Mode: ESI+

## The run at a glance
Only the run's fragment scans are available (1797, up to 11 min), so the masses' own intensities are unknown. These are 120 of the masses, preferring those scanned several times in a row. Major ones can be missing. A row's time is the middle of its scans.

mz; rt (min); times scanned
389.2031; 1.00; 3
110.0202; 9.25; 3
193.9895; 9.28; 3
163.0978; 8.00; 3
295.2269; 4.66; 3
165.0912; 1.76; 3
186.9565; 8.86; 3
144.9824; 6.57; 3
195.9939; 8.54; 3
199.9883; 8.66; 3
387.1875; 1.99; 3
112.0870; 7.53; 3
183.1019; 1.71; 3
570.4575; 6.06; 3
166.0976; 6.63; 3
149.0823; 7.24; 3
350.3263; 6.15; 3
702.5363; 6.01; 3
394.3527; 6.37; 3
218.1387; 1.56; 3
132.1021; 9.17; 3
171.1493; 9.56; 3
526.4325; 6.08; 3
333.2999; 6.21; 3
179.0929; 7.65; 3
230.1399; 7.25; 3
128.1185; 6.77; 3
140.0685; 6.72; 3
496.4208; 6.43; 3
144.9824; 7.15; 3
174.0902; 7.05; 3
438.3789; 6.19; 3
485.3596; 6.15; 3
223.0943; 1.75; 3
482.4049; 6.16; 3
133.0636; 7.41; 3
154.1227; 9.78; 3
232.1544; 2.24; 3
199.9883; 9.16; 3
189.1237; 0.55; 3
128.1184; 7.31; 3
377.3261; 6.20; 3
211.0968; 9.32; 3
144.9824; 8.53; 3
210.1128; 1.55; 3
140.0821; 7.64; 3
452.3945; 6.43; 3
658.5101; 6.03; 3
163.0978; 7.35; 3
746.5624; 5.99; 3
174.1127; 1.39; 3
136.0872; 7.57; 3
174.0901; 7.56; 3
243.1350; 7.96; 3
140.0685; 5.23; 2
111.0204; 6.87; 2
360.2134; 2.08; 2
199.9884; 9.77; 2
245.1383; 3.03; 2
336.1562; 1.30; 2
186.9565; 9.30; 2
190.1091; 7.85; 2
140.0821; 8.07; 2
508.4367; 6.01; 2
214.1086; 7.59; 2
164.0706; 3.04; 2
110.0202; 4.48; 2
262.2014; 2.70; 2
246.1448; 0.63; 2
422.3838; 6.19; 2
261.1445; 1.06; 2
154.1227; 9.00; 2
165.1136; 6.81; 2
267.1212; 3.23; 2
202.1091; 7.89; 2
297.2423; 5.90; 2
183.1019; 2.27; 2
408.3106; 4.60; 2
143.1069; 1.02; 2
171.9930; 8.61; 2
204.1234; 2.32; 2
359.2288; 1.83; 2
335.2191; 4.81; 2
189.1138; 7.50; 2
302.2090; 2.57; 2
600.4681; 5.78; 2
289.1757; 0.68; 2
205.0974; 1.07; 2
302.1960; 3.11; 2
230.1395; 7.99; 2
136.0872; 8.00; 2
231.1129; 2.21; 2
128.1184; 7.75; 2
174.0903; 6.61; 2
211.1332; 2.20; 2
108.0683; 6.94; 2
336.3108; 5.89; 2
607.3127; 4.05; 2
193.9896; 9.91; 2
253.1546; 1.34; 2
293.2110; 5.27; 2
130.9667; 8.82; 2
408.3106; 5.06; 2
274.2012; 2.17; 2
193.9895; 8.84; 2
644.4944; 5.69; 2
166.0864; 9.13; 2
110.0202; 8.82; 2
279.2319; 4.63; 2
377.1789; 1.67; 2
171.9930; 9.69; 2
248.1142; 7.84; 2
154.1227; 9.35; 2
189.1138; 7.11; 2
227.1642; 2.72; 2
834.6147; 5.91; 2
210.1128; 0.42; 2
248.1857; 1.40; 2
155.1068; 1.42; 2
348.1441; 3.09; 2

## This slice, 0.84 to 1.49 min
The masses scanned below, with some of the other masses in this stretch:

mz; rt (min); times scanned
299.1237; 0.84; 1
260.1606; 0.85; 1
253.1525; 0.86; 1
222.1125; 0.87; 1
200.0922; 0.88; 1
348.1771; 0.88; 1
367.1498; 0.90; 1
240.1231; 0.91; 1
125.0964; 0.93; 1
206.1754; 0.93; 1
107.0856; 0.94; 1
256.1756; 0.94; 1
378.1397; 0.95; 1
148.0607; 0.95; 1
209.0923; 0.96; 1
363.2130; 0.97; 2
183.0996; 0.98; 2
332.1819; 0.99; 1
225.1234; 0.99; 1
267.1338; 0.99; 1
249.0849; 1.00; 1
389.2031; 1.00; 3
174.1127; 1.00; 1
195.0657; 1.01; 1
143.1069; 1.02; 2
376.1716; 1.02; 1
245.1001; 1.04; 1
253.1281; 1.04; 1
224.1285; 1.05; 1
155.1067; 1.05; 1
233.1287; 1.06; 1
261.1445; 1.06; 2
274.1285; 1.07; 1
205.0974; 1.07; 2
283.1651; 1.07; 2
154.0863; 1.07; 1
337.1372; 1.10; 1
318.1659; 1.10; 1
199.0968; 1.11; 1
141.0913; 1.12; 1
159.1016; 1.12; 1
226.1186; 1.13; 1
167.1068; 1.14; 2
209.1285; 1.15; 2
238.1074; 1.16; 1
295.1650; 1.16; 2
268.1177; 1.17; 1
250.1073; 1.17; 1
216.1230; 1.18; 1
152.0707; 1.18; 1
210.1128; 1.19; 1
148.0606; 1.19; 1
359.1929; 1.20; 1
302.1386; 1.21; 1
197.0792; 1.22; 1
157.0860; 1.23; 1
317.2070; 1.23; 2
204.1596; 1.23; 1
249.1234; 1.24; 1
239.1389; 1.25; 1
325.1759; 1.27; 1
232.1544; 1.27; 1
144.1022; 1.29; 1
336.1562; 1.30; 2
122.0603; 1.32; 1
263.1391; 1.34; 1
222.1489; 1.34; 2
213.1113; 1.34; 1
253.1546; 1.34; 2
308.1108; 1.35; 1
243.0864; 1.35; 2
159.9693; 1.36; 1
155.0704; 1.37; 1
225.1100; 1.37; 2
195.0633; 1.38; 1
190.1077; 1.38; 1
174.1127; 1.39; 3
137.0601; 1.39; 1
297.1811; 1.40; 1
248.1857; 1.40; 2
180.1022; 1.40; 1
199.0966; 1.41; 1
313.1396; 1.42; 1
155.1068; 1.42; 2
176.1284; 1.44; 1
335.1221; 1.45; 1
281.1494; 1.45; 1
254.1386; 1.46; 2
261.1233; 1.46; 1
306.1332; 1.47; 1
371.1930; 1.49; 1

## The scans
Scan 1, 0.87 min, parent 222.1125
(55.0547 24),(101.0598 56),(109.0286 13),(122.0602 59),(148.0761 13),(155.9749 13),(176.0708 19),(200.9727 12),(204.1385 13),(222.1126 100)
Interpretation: Ion formula C12H16NO3+; adduct and structure open. Confidence 0.99.
Peak formulas, by exact mass: 222.1126 = C12H16NO3+ (precursor); 176.0708 = C10H10NO2+ loss of C2H6O; 148.0761 = C9H10NO+ loss of C3H6O2; 122.0602 = C7H8NO+; 109.0286 = C6H5O2+; 101.0598 = C5H9O2+; 55.0547 = C4H7+

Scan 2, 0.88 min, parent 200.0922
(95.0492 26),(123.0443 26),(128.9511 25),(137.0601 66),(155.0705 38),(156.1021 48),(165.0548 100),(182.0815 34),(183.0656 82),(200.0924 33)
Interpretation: Ion formula C9H14NO4+; adduct and structure open. Confidence 0.95.
Peak formulas, by exact mass: 200.0924 = C9H14NO4+ (precursor); 183.0656 = C9H11O4+ loss of NH3; 182.0815 = C9H12NO3+ loss of H2O; 165.0548 = C9H9O3+ loss of H2O + NH3; 156.1021 = C8H14NO2+ loss of CO2; 155.0705 = C8H11O3+ loss of CH3NO; 137.0601 = C8H9O2+ loss of CH5NO2; 123.0443 = C7H7O2+ loss of C2H7NO2; 95.0492 = C6H7O+

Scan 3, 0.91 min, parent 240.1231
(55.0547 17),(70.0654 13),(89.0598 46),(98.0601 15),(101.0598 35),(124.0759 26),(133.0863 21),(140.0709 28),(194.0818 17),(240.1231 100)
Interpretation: Ion formula C12H18NO4+; adduct and structure open. Confidence 0.98.
Peak formulas, by exact mass: 240.1231 = C12H18NO4+ (precursor); 194.0818 = C10H12NO3+ loss of C2H6O; 140.0709 = C7H10NO2+; 133.0863 = C6H13O3+; 124.0759 = C7H10NO+; 101.0598 = C5H9O2+; 98.0601 = C5H8NO+; 89.0598 = C4H9O2+; 70.0654 = C4H8N+; 55.0547 = C4H7+

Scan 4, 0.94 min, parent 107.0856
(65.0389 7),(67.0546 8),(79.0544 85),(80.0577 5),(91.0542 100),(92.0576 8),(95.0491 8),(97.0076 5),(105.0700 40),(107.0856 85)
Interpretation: Ion formula C8H11+; adduct and structure open. Possibly formed in the source. Confidence 1.00.
Peak formulas, by exact mass: 107.0856 = C8H11+ (precursor); 91.0542 = C7H7+ loss of CH4; 79.0544 = C6H7+ loss of C2H4; 67.0546 = C5H7+ loss of C3H4; 65.0389 = C5H5+ loss of C3H6

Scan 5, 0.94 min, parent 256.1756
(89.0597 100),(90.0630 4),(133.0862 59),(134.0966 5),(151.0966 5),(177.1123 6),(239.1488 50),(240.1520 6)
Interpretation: pentaethylene glycol, OCCOCCOCCOCCOCCO; C10H22O6, [M+NH4]+. No standard was run. Confidence 0.90. Class: Organooxygen compounds.
Ranked candidates for C10H22O6 [M+NH4]+: pentaethylene glycol, OCCOCCOCCOCCOCCO: 0.90; other: 0.10
Peak formulas, by exact mass: 239.1488 = C10H23O6+ loss of NH3; 177.1123 = C8H17O4+ (piece *CCOCCOCCOCCO); 151.0966 = C6H15O4+ (piece *OCCOCCOCCO); 133.0862 = C6H13O3+ (piece *CCOCCOCCO); 89.0597 = C4H9O2+ (piece *CCOCCO)

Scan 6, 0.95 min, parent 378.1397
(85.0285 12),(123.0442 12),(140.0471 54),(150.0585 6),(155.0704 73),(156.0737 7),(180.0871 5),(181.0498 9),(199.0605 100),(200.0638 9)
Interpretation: Glucosyringic acid, COc1cc(C(=O)O)cc(OC)c1OC1OC(CO)C(O)C(O)C1O or a close isomer (C15H20O10, [M+NH4]+). Confidence 0.93. Class: Tannins.
Ranked candidates for C15H20O10 [M+NH4]+: Glucosyringic acid, COc1cc(C(=O)O)cc(OC)c1OC1OC(CO)C(O)C(O)C1O: 0.40; Benzoic acid + 1O, 2MeO, O-Hex, COc1cc(C(=O)OC2OC(CO)C(O)C(O)C2O)cc(OC)c1O: 0.12; other: 0.48
Peak formulas, by exact mass: 199.0605 = C9H11O5+; 181.0498 = C9H9O4+; 180.0871 = C6H14NO5+; 155.0704 = C8H11O3+; 140.0471 = C7H8O3+•; 123.0442 = C7H7O2+; 85.0285 = C4H5O2+

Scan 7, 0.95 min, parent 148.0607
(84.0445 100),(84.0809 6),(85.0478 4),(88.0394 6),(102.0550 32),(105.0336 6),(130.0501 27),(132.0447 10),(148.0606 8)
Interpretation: Putatively glutamic acid (C5H9NO4, [M+H]+): C(=O)(O)C(N)CCC(=O)O.
Peak formulas, by exact mass: 148.0606 = C5H10NO4+ (precursor); 130.0501 = C5H8NO3+ loss of H2O; 102.0550 = C4H8NO2+ loss of CH2O2; 84.0445 = C4H6NO+ loss of CH2O2 + H2O

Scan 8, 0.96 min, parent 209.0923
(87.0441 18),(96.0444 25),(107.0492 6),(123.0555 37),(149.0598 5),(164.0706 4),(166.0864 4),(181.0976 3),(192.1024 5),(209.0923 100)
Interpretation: Ion formula C10H13N2O3+; adduct and structure open. Confidence 0.99.
Peak formulas, by exact mass: 209.0923 = C10H13N2O3+ (precursor); 181.0976 = C9H13N2O2+ loss of CO; 166.0864 = C9H12NO2+ loss of HNCO; 164.0706 = C9H10NO2+ loss of CH3NO; 149.0598 = C9H9O2+ loss of CH4N2O; 123.0555 = C6H7N2O+ loss of C4H6O2; 107.0492 = C7H7O+; 96.0444 = C5H6NO+; 87.0441 = C4H7O2+

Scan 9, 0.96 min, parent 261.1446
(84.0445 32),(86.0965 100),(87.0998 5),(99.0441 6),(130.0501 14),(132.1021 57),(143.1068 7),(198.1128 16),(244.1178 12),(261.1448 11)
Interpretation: C11H20N2O5, [M+H]+: gamma-Glutamylleucine or an isomer (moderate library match). CC(C)CC(NC(=O)CCC(N)C(=O)O)C(=O)O. (Organic acids and derivatives / Carboxylic acids and derivatives).
Peak formulas, by exact mass: 261.1448 = C11H21N2O5+ (precursor); 244.1178 = C11H18NO5+ loss of NH3; 198.1128 = C10H16NO3+ loss of CH5NO2; 132.1021 = C6H14NO2+; 130.0501 = C5H8NO3+; 86.0965 = C5H12N+; 84.0445 = C4H6NO+

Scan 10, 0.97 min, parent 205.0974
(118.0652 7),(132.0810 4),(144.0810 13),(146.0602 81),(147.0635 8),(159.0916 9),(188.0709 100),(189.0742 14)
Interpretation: Neutral formula C11H12N2O2 ([M+H]+); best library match Tryptophan, SMILES NC(Cc1c[nH]c2ccccc12)C(=O)O. The isomer O=C(O)CNCc1c[nH]c2ccccc12 fits about as well. Compound class: Organoheterocyclic compounds / Indoles and derivatives.
Peak formulas, by exact mass: 188.0709 = C11H10NO2+ loss of NH3; 159.0916 = C10H11N2+ loss of CH2O2; 146.0602 = C9H8NO+ loss of C2H5NO; 144.0810 = C10H10N+ loss of CH3NO2; 132.0810 = C9H10N+ loss of C2H3NO2; 118.0652 = C8H8N+ loss of C3H5NO2

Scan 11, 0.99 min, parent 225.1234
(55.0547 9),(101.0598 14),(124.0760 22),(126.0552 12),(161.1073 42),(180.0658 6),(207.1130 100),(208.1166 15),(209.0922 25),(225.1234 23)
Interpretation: C11H17N2O3+; most likely C11H16N2O3 as [M+H]+. No structure assigned. Confidence 0.90.
Peak formulas, by exact mass: 225.1234 = C11H17N2O3+ (precursor); 209.0922 = C10H13N2O3+ loss of CH4; 207.1130 = C11H15N2O2+ loss of H2O; 180.0658 = C9H10NO3+ loss of C2H7N; 161.1073 = C10H13N2+ loss of CH2O2 + H2O; 126.0552 = C6H8NO2+ loss of C5H9NO; 124.0760 = C7H10NO+; 101.0598 = C5H9O2+; 55.0547 = C4H7+

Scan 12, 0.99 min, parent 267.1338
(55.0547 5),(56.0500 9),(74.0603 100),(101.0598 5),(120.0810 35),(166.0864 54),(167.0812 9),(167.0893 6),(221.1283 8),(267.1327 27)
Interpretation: C13H18N2O4, seen as [M+H]+. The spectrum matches H-Thr-Phe-OH, CC(O)C(N)C(=O)NC(Cc1ccccc1)C(=O)O (MSI level 2).
Peak formulas, by exact mass: 267.1327 = C13H19N2O4+ (precursor); 221.1283 = C12H17N2O2+ loss of CH2O2; 166.0864 = C9H12NO2+ (piece *NC(Cc1ccccc1)C(=O)O); 120.0810 = C8H10N+ phenylalanine immonium; 74.0603 = C3H8NO+; 56.0500 = C3H6N+

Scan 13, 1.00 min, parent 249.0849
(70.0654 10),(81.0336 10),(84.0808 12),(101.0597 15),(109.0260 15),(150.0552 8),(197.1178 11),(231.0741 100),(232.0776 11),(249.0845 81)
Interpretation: Tentative composition C10H14N2NaO4+. Confidence 0.57.
Peak formulas, by exact mass: 249.0845 = C10H14N2NaO4+ (precursor); 231.0741 = C10H12N2NaO3+ loss of H2O; 150.0552 = C8H8NO2+ loss of C2H6NNaO2; 109.0260 = C4H6NaO2+; 101.0597 = C5H9O2+; 84.0808 = C5H10N+; 81.0336 = C5H5O+; 70.0654 = C4H8N+

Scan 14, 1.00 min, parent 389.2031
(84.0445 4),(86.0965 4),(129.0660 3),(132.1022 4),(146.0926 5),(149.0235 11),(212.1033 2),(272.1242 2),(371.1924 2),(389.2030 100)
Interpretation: C16H29N4O7+; most likely C16H28N4O7 as [M+H]+. No structure assigned. Confidence 0.95.
Peak formulas, by exact mass: 389.2030 = C16H29N4O7+ (precursor); 371.1924 = C16H27N4O6+ loss of H2O; 272.1242 = C11H18N3O5+; 212.1033 = C9H14N3O3+; 149.0235 = C8H5O3+; 146.0926 = C5H12N3O2+; 132.1022 = C6H14NO2+; 129.0660 = C5H9N2O2+; 86.0965 = C5H12N+; 84.0445 = C4H6NO+

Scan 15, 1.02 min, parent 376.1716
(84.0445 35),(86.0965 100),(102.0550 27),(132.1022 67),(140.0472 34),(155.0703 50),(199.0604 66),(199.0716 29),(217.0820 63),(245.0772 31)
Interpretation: C15H26N3O8+; most likely C15H25N3O8 as [M+H]+. No structure assigned. Confidence 0.98.
Peak formulas, by exact mass: 245.0772 = C9H13N2O6+; 217.0820 = C8H13N2O5+; 199.0716 = C8H11N2O4+; 199.0604 = C9H11O5+; 155.0703 = C8H11O3+; 140.0472 = C7H8O3+•; 132.1022 = C6H14NO2+; 102.0550 = C4H8NO2+; 86.0965 = C5H12N+; 84.0445 = C4H6NO+

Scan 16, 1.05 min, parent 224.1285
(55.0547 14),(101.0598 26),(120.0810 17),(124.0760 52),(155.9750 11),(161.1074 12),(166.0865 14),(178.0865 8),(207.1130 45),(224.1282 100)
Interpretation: Ion formula C12H18NO3+; adduct and structure open. Confidence 0.99.
Peak formulas, by exact mass: 224.1282 = C12H18NO3+ (precursor); 178.0865 = C10H12NO2+ loss of C2H6O; 166.0865 = C9H12NO2+ loss of C3H6O; 124.0760 = C7H10NO+; 120.0810 = C8H10N+; 101.0598 = C5H9O2+; 55.0547 = C4H7+

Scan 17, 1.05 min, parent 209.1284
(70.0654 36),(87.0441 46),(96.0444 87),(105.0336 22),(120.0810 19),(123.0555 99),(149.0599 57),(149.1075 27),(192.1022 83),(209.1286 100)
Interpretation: Ion formula C11H17N2O2+; adduct and structure open. Confidence 0.93.
Peak formulas, by exact mass: 209.1286 = C11H17N2O2+ (precursor); 192.1022 = C11H14NO2+ loss of NH3; 149.1075 = C9H13N2+ loss of C2H4O2; 149.0599 = C9H9O2+ loss of C2H8N2; 123.0555 = C6H7N2O+ loss of C5H10O; 120.0810 = C8H10N+ loss of C3H7NO2; 105.0336 = C7H5O+; 96.0444 = C5H6NO+; 87.0441 = C4H7O2+; 70.0654 = C4H8N+

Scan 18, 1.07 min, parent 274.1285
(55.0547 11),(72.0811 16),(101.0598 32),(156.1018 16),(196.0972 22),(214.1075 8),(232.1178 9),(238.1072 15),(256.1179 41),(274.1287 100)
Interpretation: Ion formula C12H20NO6+; adduct and structure open. Confidence 0.99.
Peak formulas, by exact mass: 274.1287 = C12H20NO6+ (precursor); 256.1179 = C12H18NO5+ loss of H2O; 238.1072 = C12H16NO4+ loss of 2 H2O; 232.1178 = C10H18NO5+ loss of C2H2O; 214.1075 = C10H16NO4+ loss of C2H4O2; 196.0972 = C10H14NO3+ loss of C2H6O3; 156.1018 = C8H14NO2+; 101.0598 = C5H9O2+; 72.0811 = C4H10N+; 55.0547 = C4H7+

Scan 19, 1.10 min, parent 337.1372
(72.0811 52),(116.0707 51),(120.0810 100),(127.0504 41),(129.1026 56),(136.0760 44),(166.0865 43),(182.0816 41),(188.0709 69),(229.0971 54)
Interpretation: Tentative composition C14H22N2NaO6+. Another ion of the same compound would help confirm this. Confidence 0.75.
Peak formulas, by exact mass: 229.0971 = C13H13N2O2+; 188.0709 = C11H10NO2+; 182.0816 = C9H12NO3+; 166.0865 = C9H12NO2+; 136.0760 = C8H10NO+; 129.1026 = C6H13N2O+; 127.0504 = C5H7N2O2+; 120.0810 = C8H10N+; 116.0707 = C5H10NO2+; 72.0811 = C4H10N+

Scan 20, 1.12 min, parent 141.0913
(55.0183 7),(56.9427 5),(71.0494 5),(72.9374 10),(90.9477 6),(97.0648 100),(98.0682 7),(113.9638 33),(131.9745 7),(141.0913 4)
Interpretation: Ion formula C8H13O2+; adduct and structure open. Confidence 1.00.
Ranked candidates for C8H12O2 [M+H]+: ethenyl hex-2-enoate, C=COC(=O)C=CCCC: 0.23; 6-ethenoxyhex-1-en-3-one, C=COCCCC(=O)C=C: 0.07; CCCC=CC(=O)CC=O (in silico): 0.05; 5-oxooct-6-enal, CC=CC(=O)CCCC=O: 0.04; ethenyl 4-methylpent-2-enoate, C=COC(=O)C=CC(C)C: 0.04; other: 0.57
Peak formulas, by exact mass: 141.0913 = C8H13O2+ (precursor); 97.0648 = C6H9O+ loss of C2H4O; 71.0494 = C4H7O+ loss of C4H6O; 55.0183 = C3H3O+ loss of C5H10O

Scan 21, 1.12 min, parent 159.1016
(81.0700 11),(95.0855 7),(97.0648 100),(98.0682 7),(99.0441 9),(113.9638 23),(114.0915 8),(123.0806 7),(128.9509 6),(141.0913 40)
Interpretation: C8H15O3+; most likely C8H14O3 as [M+H]+. No structure assigned. Confidence 0.96.
Peak formulas, by exact mass: 141.0913 = C8H13O2+ loss of H2O; 123.0806 = C8H11O+ loss of 2 H2O; 99.0441 = C5H7O2+ loss of C3H8O; 97.0648 = C6H9O+ loss of C2H6O2; 95.0855 = C7H11+ loss of CH2O2 + H2O; 81.0700 = C6H9+ loss of C2H6O3

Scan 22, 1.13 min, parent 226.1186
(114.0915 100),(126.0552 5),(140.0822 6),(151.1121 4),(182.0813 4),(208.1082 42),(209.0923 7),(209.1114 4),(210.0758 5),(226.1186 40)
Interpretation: C10H16N3O3+; most likely C10H15N3O3 as [M+H]+. No structure assigned. Confidence 0.83.
Peak formulas, by exact mass: 226.1186 = C10H16N3O3+ (precursor); 209.0923 = C10H13N2O3+ loss of NH3; 208.1082 = C10H14N3O2+ loss of H2O; 182.0813 = C9H12NO3+ loss of CH4N2; 140.0822 = C6H10N3O+ loss of C4H6O2; 126.0552 = C6H8NO2+; 114.0915 = C6H12NO+

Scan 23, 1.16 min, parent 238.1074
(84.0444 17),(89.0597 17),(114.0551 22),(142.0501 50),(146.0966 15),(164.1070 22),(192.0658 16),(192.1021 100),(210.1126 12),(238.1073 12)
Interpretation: C12H16NO4+; most likely C12H15NO4 as [M+H]+. No structure assigned. Confidence 0.94. Class: Carboxylic acids and derivatives.
Peak formulas, by exact mass: 238.1073 = C12H16NO4+ (precursor); 210.1126 = C11H16NO3+ loss of CO; 192.1021 = C11H14NO2+ loss of CH2O2; 192.0658 = C10H10NO3+ loss of C2H6O; 164.1070 = C10H14NO+ loss of C2H2O3; 146.0966 = C10H12N+ loss of C2H4O4; 142.0501 = C6H8NO3+ loss of C6H8O; 114.0551 = C5H8NO2+; 89.0597 = C4H9O2+; 84.0444 = C4H6NO+

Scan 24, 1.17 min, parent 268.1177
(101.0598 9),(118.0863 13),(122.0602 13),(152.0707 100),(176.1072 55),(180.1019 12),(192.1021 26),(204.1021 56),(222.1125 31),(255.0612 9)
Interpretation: Ion formula C13H18NO5+; adduct and structure open. Confidence 0.99.
Peak formulas, by exact mass: 222.1125 = C12H16NO3+ loss of CH2O2; 204.1021 = C12H14NO2+ loss of CH2O2 + H2O; 192.1021 = C11H14NO2+ loss of C2H4O3; 180.1019 = C10H14NO2+ loss of C3H4O3; 176.1072 = C11H14NO+ loss of C2H4O4; 152.0707 = C8H10NO2+; 122.0602 = C7H8NO+; 118.0863 = C5H12NO2+; 101.0598 = C5H9O2+

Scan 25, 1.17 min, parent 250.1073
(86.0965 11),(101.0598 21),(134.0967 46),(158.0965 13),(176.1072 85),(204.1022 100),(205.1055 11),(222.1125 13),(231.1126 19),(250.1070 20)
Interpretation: Ion formula C13H16NO4+; adduct and structure open. Confidence 1.00.
Peak formulas, by exact mass: 250.1070 = C13H16NO4+ (precursor); 222.1125 = C12H16NO3+ loss of CO; 204.1022 = C12H14NO2+ loss of CH2O2; 176.1072 = C11H14NO+ loss of C2H2O3; 158.0965 = C11H12N+ loss of C2H4O4; 134.0967 = C9H12N+; 101.0598 = C5H9O2+; 86.0965 = C5H12N+

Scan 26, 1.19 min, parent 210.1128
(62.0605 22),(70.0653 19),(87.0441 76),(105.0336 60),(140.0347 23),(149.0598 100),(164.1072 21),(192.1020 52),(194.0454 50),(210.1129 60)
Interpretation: C11H16NO3+; most likely C11H15NO3 as [M+H]+. No structure assigned. Confidence 0.73.
Ranked candidates for C11H15NO3 [M+H]+: N,N-bis(2-hydroxyethyl)benzamide, O=C(c1ccccc1)N(CCO)CCO: 0.17; other: 0.83
Peak formulas, by exact mass: 210.1129 = C11H16NO3+ (precursor); 192.1020 = C11H14NO2+ loss of H2O; 164.1072 = C10H14NO+ loss of CH2O2; 149.0598 = C9H9O2+ loss of C2H7NO; 140.0347 = C6H6NO3+ loss of C5H10; 105.0336 = C7H5O+; 87.0441 = C4H7O2+; 70.0653 = C4H8N+; 62.0605 = C2H8NO+

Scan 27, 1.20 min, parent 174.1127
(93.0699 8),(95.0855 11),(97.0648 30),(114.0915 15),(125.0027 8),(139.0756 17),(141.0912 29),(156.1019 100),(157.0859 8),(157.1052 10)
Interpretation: Ion formula C8H16NO3+; adduct and structure open. Confidence 0.94.
Peak formulas, by exact mass: 157.0859 = C8H13O3+ loss of NH3; 156.1019 = C8H14NO2+ loss of H2O; 139.0756 = C8H11O2+ loss of H2O + NH3; 114.0915 = C6H12NO+ loss of C2H4O2; 97.0648 = C6H9O+ loss of C2H7NO2; 95.0855 = C7H11+ loss of CH5NO3; 93.0699 = C7H9+

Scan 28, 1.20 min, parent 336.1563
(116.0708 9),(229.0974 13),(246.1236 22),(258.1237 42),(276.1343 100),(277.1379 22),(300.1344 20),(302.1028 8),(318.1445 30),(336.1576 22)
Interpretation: Ion formula C16H22N3O5+; adduct and structure open. Confidence 0.93.
Peak formulas, by exact mass: 336.1576 = C16H22N3O5+ (precursor); 318.1445 = C16H20N3O4+ loss of H2O; 300.1344 = C16H18N3O3+ loss of 2 H2O; 276.1343 = C14H18N3O3+ loss of C2H4O2; 258.1237 = C14H16N3O2+ loss of C2H6O3; 246.1236 = C13H16N3O2+ loss of C3H6O3; 229.0974 = C13H13N2O2+; 116.0708 = C5H10NO2+

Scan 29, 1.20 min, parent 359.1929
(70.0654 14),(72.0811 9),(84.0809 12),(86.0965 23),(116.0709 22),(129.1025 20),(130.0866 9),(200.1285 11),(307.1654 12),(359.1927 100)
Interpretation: Tentative composition C15H27N4O6+. Another ion of the same compound would help confirm this. Confidence 0.69.
Peak formulas, by exact mass: 359.1927 = C15H27N4O6+ (precursor); 200.1285 = C10H18NO3+; 130.0866 = C6H12NO2+; 129.1025 = C6H13N2O+; 116.0709 = C5H10NO2+; 86.0965 = C5H12N+; 84.0809 = C5H10N+; 72.0811 = C4H10N+; 70.0654 = C4H8N+

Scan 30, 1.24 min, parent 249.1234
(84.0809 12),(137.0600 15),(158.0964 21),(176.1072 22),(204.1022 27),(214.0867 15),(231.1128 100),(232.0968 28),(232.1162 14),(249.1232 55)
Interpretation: Ion formula C13H17N2O3+; adduct and structure open. Confidence 0.97.
Peak formulas, by exact mass: 249.1232 = C13H17N2O3+ (precursor); 232.0968 = C13H14NO3+ loss of NH3; 231.1128 = C13H15N2O2+ loss of H2O; 214.0867 = C13H12NO2+ loss of H2O + NH3; 204.1022 = C12H14NO2+ loss of CH3NO; 176.1072 = C11H14NO+ loss of C2H3NO2; 158.0964 = C11H12N+ loss of C2H5NO3; 137.0600 = C8H9O2+; 84.0809 = C5H10N+

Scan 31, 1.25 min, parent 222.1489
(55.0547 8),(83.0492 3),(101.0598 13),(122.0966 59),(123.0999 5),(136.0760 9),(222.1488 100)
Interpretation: Ion formula C13H20NO2+; adduct and structure open. Confidence 0.98.
Peak formulas, by exact mass: 222.1488 = C13H20NO2+ (precursor); 136.0760 = C8H10NO+ loss of C5H10O; 122.0966 = C8H12N+; 101.0598 = C5H9O2+; 83.0492 = C5H7O+; 55.0547 = C4H7+

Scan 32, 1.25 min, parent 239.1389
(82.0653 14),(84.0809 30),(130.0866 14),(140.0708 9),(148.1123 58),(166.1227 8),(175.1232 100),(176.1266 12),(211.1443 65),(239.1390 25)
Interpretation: Tentative composition C12H19N2O3+. Confidence 0.82. Class: Carboxylic acids and derivatives.
Ranked candidates for C12H18N2O3 [M+H]+: 2-amino-6-(2-formyl-5-methylpyrrol-1-yl)hexanoic acid, Cc1ccc(C=O)n1CCCCC(N)C(=O)O (in silico): 0.19; other: 0.81
Peak formulas, by exact mass: 239.1390 = C12H19N2O3+ (precursor); 211.1443 = C11H19N2O2+ loss of CO; 175.1232 = C11H15N2+ loss of CH2O2 + H2O; 166.1227 = C10H16NO+ loss of C2H3NO2; 148.1123 = C10H14N+ loss of C2H5NO3; 140.0708 = C7H10NO2+ loss of C5H9NO; 130.0866 = C6H12NO2+; 84.0809 = C5H10N+; 82.0653 = C5H8N+

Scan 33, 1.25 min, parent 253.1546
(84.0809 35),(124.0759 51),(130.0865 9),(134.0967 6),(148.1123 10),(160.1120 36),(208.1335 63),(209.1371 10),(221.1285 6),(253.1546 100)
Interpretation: Tentative composition C13H21N2O3+. Confidence 0.57.
Peak formulas, by exact mass: 253.1546 = C13H21N2O3+ (precursor); 221.1285 = C12H17N2O2+ loss of CH4O; 208.1335 = C12H18NO2+ loss of CH3NO; 160.1120 = C11H14N+ loss of C2H7NO3; 148.1123 = C10H14N+; 134.0967 = C9H12N+; 130.0865 = C6H12NO2+; 124.0759 = C7H10NO+; 84.0809 = C5H10N+

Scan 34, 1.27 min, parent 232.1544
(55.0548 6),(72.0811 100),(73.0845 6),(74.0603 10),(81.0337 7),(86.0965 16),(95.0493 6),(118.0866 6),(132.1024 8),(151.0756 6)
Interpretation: Ion formula C11H22NO4+; adduct and structure open. Confidence 1.00.
Peak formulas, by exact mass: 151.0756 = C9H11O2+; 132.1024 = C6H14NO2+; 118.0866 = C5H12NO2+; 95.0493 = C6H7O+; 86.0965 = C5H12N+; 81.0337 = C5H5O+; 74.0603 = C3H8NO+; 72.0811 = C4H10N+; 55.0548 = C4H7+

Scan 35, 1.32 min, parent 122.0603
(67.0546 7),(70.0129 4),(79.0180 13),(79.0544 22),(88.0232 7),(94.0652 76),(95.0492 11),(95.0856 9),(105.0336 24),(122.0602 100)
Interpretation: Ion formula C7H8NO+; adduct and structure open. Confidence 1.00.
Ranked candidates: Benzamide, NC(=O)c1ccccc1 as [M+H]+: 0.15; Gabaculine, NC1C=CC=C(C(=O)O)C1 as [M+H-H2O]+: 0.07; NC=C1C=CC=CC1=O as [M+H]+: 0.03; 6-aminocyclohexa-1,3-diene-1-carboxylic acid, NC1CC=CC=C1C(=O)O as [M+H-H2O]+: 0.03; other: 0.72
Peak formulas, by exact mass: 122.0602 = C7H8NO+ (precursor); 105.0336 = C7H5O+ loss of NH3; 95.0492 = C6H7O+ loss of HCN; 94.0652 = C6H8N+ loss of CO; 79.0544 = C6H7+ loss of HNCO; 79.0180 = C5H3O+ loss of C2H5N; 67.0546 = C5H7+ loss of C2HNO

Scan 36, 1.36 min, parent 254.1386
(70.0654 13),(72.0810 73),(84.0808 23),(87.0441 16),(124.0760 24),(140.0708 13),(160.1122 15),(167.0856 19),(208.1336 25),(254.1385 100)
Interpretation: C13H20NO4+; most likely C13H19NO4 as [M+H]+. No structure assigned. Confidence 0.91.
Peak formulas, by exact mass: 254.1385 = C13H20NO4+ (precursor); 208.1336 = C12H18NO2+ loss of CH2O2; 160.1122 = C11H14N+ loss of C2H6O4; 140.0708 = C7H10NO2+; 124.0760 = C7H10NO+; 87.0441 = C4H7O2+; 84.0808 = C5H10N+; 72.0810 = C4H10N+; 70.0654 = C4H8N+

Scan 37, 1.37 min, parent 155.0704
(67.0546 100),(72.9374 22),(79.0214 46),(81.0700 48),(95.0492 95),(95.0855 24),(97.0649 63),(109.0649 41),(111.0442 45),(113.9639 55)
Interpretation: Ion formula C8H11O3+; adduct and structure open. Confidence 1.00.
Peak formulas, by exact mass: 111.0442 = C6H7O2+ loss of C2H4O; 109.0649 = C7H9O+ loss of CH2O2; 97.0649 = C6H9O+ loss of C2H2O2; 95.0492 = C6H7O+ loss of C2H4O2; 81.0700 = C6H9+ loss of C2H2O3; 67.0546 = C5H7+ loss of C3H4O3

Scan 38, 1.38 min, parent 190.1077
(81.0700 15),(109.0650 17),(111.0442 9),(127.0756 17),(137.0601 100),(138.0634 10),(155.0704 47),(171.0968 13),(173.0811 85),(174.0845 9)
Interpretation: C8H16NO4+; most likely C8H12O4 as [M+NH4]+. No structure assigned. Confidence 0.96.
Peak formulas, by exact mass: 173.0811 = C8H13O4+ loss of NH3; 155.0704 = C8H11O3+ loss of H2O + NH3; 137.0601 = C8H9O2+ loss of 2 H2O + NH3; 127.0756 = C7H11O2+ loss of CH5NO2; 111.0442 = C6H7O2+; 109.0650 = C7H9O+; 81.0700 = C6H9+

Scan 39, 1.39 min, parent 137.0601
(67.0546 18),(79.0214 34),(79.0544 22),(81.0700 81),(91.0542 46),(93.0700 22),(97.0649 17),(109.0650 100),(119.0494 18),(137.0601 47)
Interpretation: Ion formula C8H9O2+; adduct and structure open. Confidence 1.00.
Peak formulas, by exact mass: 137.0601 = C8H9O2+ (precursor); 119.0494 = C8H7O+ loss of H2O; 109.0650 = C7H9O+ loss of CO; 93.0700 = C7H9+ loss of CO2; 91.0542 = C7H7+ loss of CH2O2; 81.0700 = C6H9+ loss of C2O2; 79.0544 = C6H7+ loss of C2H2O2; 67.0546 = C5H7+ loss of C3H2O2

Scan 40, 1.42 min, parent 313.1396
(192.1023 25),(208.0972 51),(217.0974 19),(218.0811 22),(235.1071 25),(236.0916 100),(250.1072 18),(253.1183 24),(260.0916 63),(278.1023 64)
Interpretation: C14H21N2O6+; most likely C14H20N2O6 as [M+H]+. No structure assigned. Confidence 0.83.
Peak formulas, by exact mass: 278.1023 = C14H16NO5+ loss of H2O + NH3; 260.0916 = C14H14NO4+ loss of 2 H2O + NH3; 253.1183 = C12H17N2O4+ loss of C2H4O2; 250.1072 = C13H16NO4+ loss of CH5NO2; 236.0916 = C12H14NO4+ loss of C2H7NO2; 235.1071 = C12H15N2O3+ loss of C2H6O3; 218.0811 = C12H12NO3+; 217.0974 = C12H13N2O2+; 208.0972 = C11H14NO3+; 192.1023 = C11H14NO2+

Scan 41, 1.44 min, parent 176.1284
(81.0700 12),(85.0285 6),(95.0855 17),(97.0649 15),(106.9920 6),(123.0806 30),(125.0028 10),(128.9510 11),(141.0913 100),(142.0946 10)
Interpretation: C8H18NO3+; most likely C8H14O3 as [M+NH4]+. No structure assigned. Confidence 0.94.
Ranked candidates for C8H14O3 [M+NH4]+: 5-ethyl-5-[(1R)-1-hydroxyethyl]oxolan-2-one, CCC1(C(C)O)CCC(=O)O1: 0.05; 4-ethyl-5-oxohexanoic acid, CCC(CCC(=O)O)C(C)=O: 0.05; 6-(1-hydroxyethyl)-5-methyloxan-2-one, CC(O)C1OC(=O)CCC1C: 0.04; other: 0.86
Peak formulas, by exact mass: 141.0913 = C8H13O2+ loss of H2O + NH3; 123.0806 = C8H11O+ loss of 2 H2O + NH3; 97.0649 = C6H9O+; 95.0855 = C7H11+; 85.0285 = C4H5O2+; 81.0700 = C6H9+

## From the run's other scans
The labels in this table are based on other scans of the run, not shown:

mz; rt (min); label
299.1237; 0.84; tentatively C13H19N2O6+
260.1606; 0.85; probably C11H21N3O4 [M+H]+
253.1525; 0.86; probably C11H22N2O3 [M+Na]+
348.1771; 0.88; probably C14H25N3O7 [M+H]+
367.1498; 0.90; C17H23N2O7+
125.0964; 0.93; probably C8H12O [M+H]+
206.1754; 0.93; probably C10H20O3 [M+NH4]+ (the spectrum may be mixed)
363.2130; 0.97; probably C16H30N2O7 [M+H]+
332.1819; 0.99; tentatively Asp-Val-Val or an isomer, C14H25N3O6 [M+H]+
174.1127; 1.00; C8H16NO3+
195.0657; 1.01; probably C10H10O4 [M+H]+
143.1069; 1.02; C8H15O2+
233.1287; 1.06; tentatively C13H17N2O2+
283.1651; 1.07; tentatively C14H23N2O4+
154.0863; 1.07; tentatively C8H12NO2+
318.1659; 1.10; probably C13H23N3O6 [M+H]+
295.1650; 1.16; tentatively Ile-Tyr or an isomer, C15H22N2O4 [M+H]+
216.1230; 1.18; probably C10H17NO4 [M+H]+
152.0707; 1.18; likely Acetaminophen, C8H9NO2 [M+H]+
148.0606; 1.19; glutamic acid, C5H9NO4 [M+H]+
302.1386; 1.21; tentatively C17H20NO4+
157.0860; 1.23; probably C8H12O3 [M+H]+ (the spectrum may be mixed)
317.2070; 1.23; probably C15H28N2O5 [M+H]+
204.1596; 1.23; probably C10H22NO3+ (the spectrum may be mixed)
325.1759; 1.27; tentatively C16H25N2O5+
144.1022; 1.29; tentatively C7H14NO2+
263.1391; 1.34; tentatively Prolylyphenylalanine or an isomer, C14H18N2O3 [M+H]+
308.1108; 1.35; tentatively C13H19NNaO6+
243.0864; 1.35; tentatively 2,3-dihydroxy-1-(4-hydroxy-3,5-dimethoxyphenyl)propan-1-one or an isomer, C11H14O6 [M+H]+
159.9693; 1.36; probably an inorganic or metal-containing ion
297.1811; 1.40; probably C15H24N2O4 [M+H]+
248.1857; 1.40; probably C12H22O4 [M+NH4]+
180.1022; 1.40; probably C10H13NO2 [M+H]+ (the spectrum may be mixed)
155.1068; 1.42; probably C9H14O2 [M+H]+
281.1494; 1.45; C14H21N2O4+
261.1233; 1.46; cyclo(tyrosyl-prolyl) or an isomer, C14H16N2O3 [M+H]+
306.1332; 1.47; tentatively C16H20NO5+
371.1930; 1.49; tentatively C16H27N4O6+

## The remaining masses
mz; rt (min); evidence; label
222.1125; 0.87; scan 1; C12H16NO3+
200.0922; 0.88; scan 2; C9H14NO4+
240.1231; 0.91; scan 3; C12H18NO4+
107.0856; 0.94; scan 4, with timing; probably [M+H-H2O]+ of the molecule that gives 125.0964 (C8H12O)
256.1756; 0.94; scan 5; pentaethylene glycol, C10H22O6 [M+NH4]+, usually a lab contaminant
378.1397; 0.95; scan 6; Glucosyringic acid or an isomer, C15H20O10 [M+NH4]+
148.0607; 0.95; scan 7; putatively glutamic acid, C5H9NO4 [M+H]+
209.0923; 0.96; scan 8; C10H13N2O3+
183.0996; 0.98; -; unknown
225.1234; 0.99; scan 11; probably C11H16N2O3 [M+H]+
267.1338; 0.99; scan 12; putatively H-Thr-Phe-OH, C13H18N2O4 [M+H]+
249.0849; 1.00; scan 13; tentatively C10H14N2NaO4+
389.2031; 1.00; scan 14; probably C16H28N4O7 [M+H]+
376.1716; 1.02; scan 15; probably C15H25N3O8 [M+H]+
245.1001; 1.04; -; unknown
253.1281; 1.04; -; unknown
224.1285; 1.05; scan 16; C12H18NO3+
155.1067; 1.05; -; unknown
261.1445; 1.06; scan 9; tentatively gamma-Glutamylleucine or an isomer, C11H20N2O5 [M+H]+
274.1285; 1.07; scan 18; C12H20NO6+
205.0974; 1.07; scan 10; putatively Tryptophan or an isomer, C11H12N2O2 [M+H]+
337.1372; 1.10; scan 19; tentatively C14H22N2NaO6+
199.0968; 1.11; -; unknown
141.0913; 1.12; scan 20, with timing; probably [M+H-H2O]+ of the molecule that gives 159.1016 (C8H14O3)
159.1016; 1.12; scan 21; probably C8H14O3 [M+H]+
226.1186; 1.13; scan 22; probably C10H15N3O3 [M+H]+
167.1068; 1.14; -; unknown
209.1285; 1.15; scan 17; C11H17N2O2+
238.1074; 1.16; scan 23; probably C12H15NO4 [M+H]+
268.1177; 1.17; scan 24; C13H18NO5+
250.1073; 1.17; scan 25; C13H16NO4+
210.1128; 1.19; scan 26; probably C11H15NO3 [M+H]+
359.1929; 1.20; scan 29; tentatively C15H27N4O6+
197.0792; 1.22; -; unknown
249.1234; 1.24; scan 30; C13H17N2O3+
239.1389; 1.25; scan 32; tentatively C12H19N2O3+
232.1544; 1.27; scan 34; C11H22NO4+
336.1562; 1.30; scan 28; C16H22N3O5+
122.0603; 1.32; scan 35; C7H8NO+
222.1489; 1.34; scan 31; C13H20NO2+
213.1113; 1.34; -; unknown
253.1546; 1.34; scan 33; tentatively C13H21N2O3+
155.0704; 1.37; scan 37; C8H11O3+
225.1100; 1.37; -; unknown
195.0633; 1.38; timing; probably [M+Na]+ of the molecule that gives 190.1077 (C8H12O4)
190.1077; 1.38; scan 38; probably C8H12O4 [M+NH4]+
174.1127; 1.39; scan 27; C8H16NO3+
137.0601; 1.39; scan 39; C8H9O2+
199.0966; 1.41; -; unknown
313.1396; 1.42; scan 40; probably C14H20N2O6 [M+H]+
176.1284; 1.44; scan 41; probably C8H14O3 [M+NH4]+
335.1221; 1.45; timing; probably [M+Na]+ of the molecule that gives 313.1396 (C14H20N2O6)
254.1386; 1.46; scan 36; probably C13H19NO4 [M+H]+

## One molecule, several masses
- At 0.93 min, 2 masses probably come from one molecule, C8H12O: 125.0964 [M+H]+ and 107.0856 [M+H-H2O]+.
- At 1.12 min, 2 masses probably come from one molecule, C8H14O3: 159.1016 [M+H]+ and 141.0913 [M+H-H2O]+.
- At 1.38 min, 2 masses probably come from one molecule, C8H12O4: 190.1077 [M+NH4]+ and 195.0633 [M+Na]+.
- At 1.42 min, 2 masses probably come from one molecule, C14H20N2O6: 313.1396 [M+H]+ and 335.1221 [M+Na]+.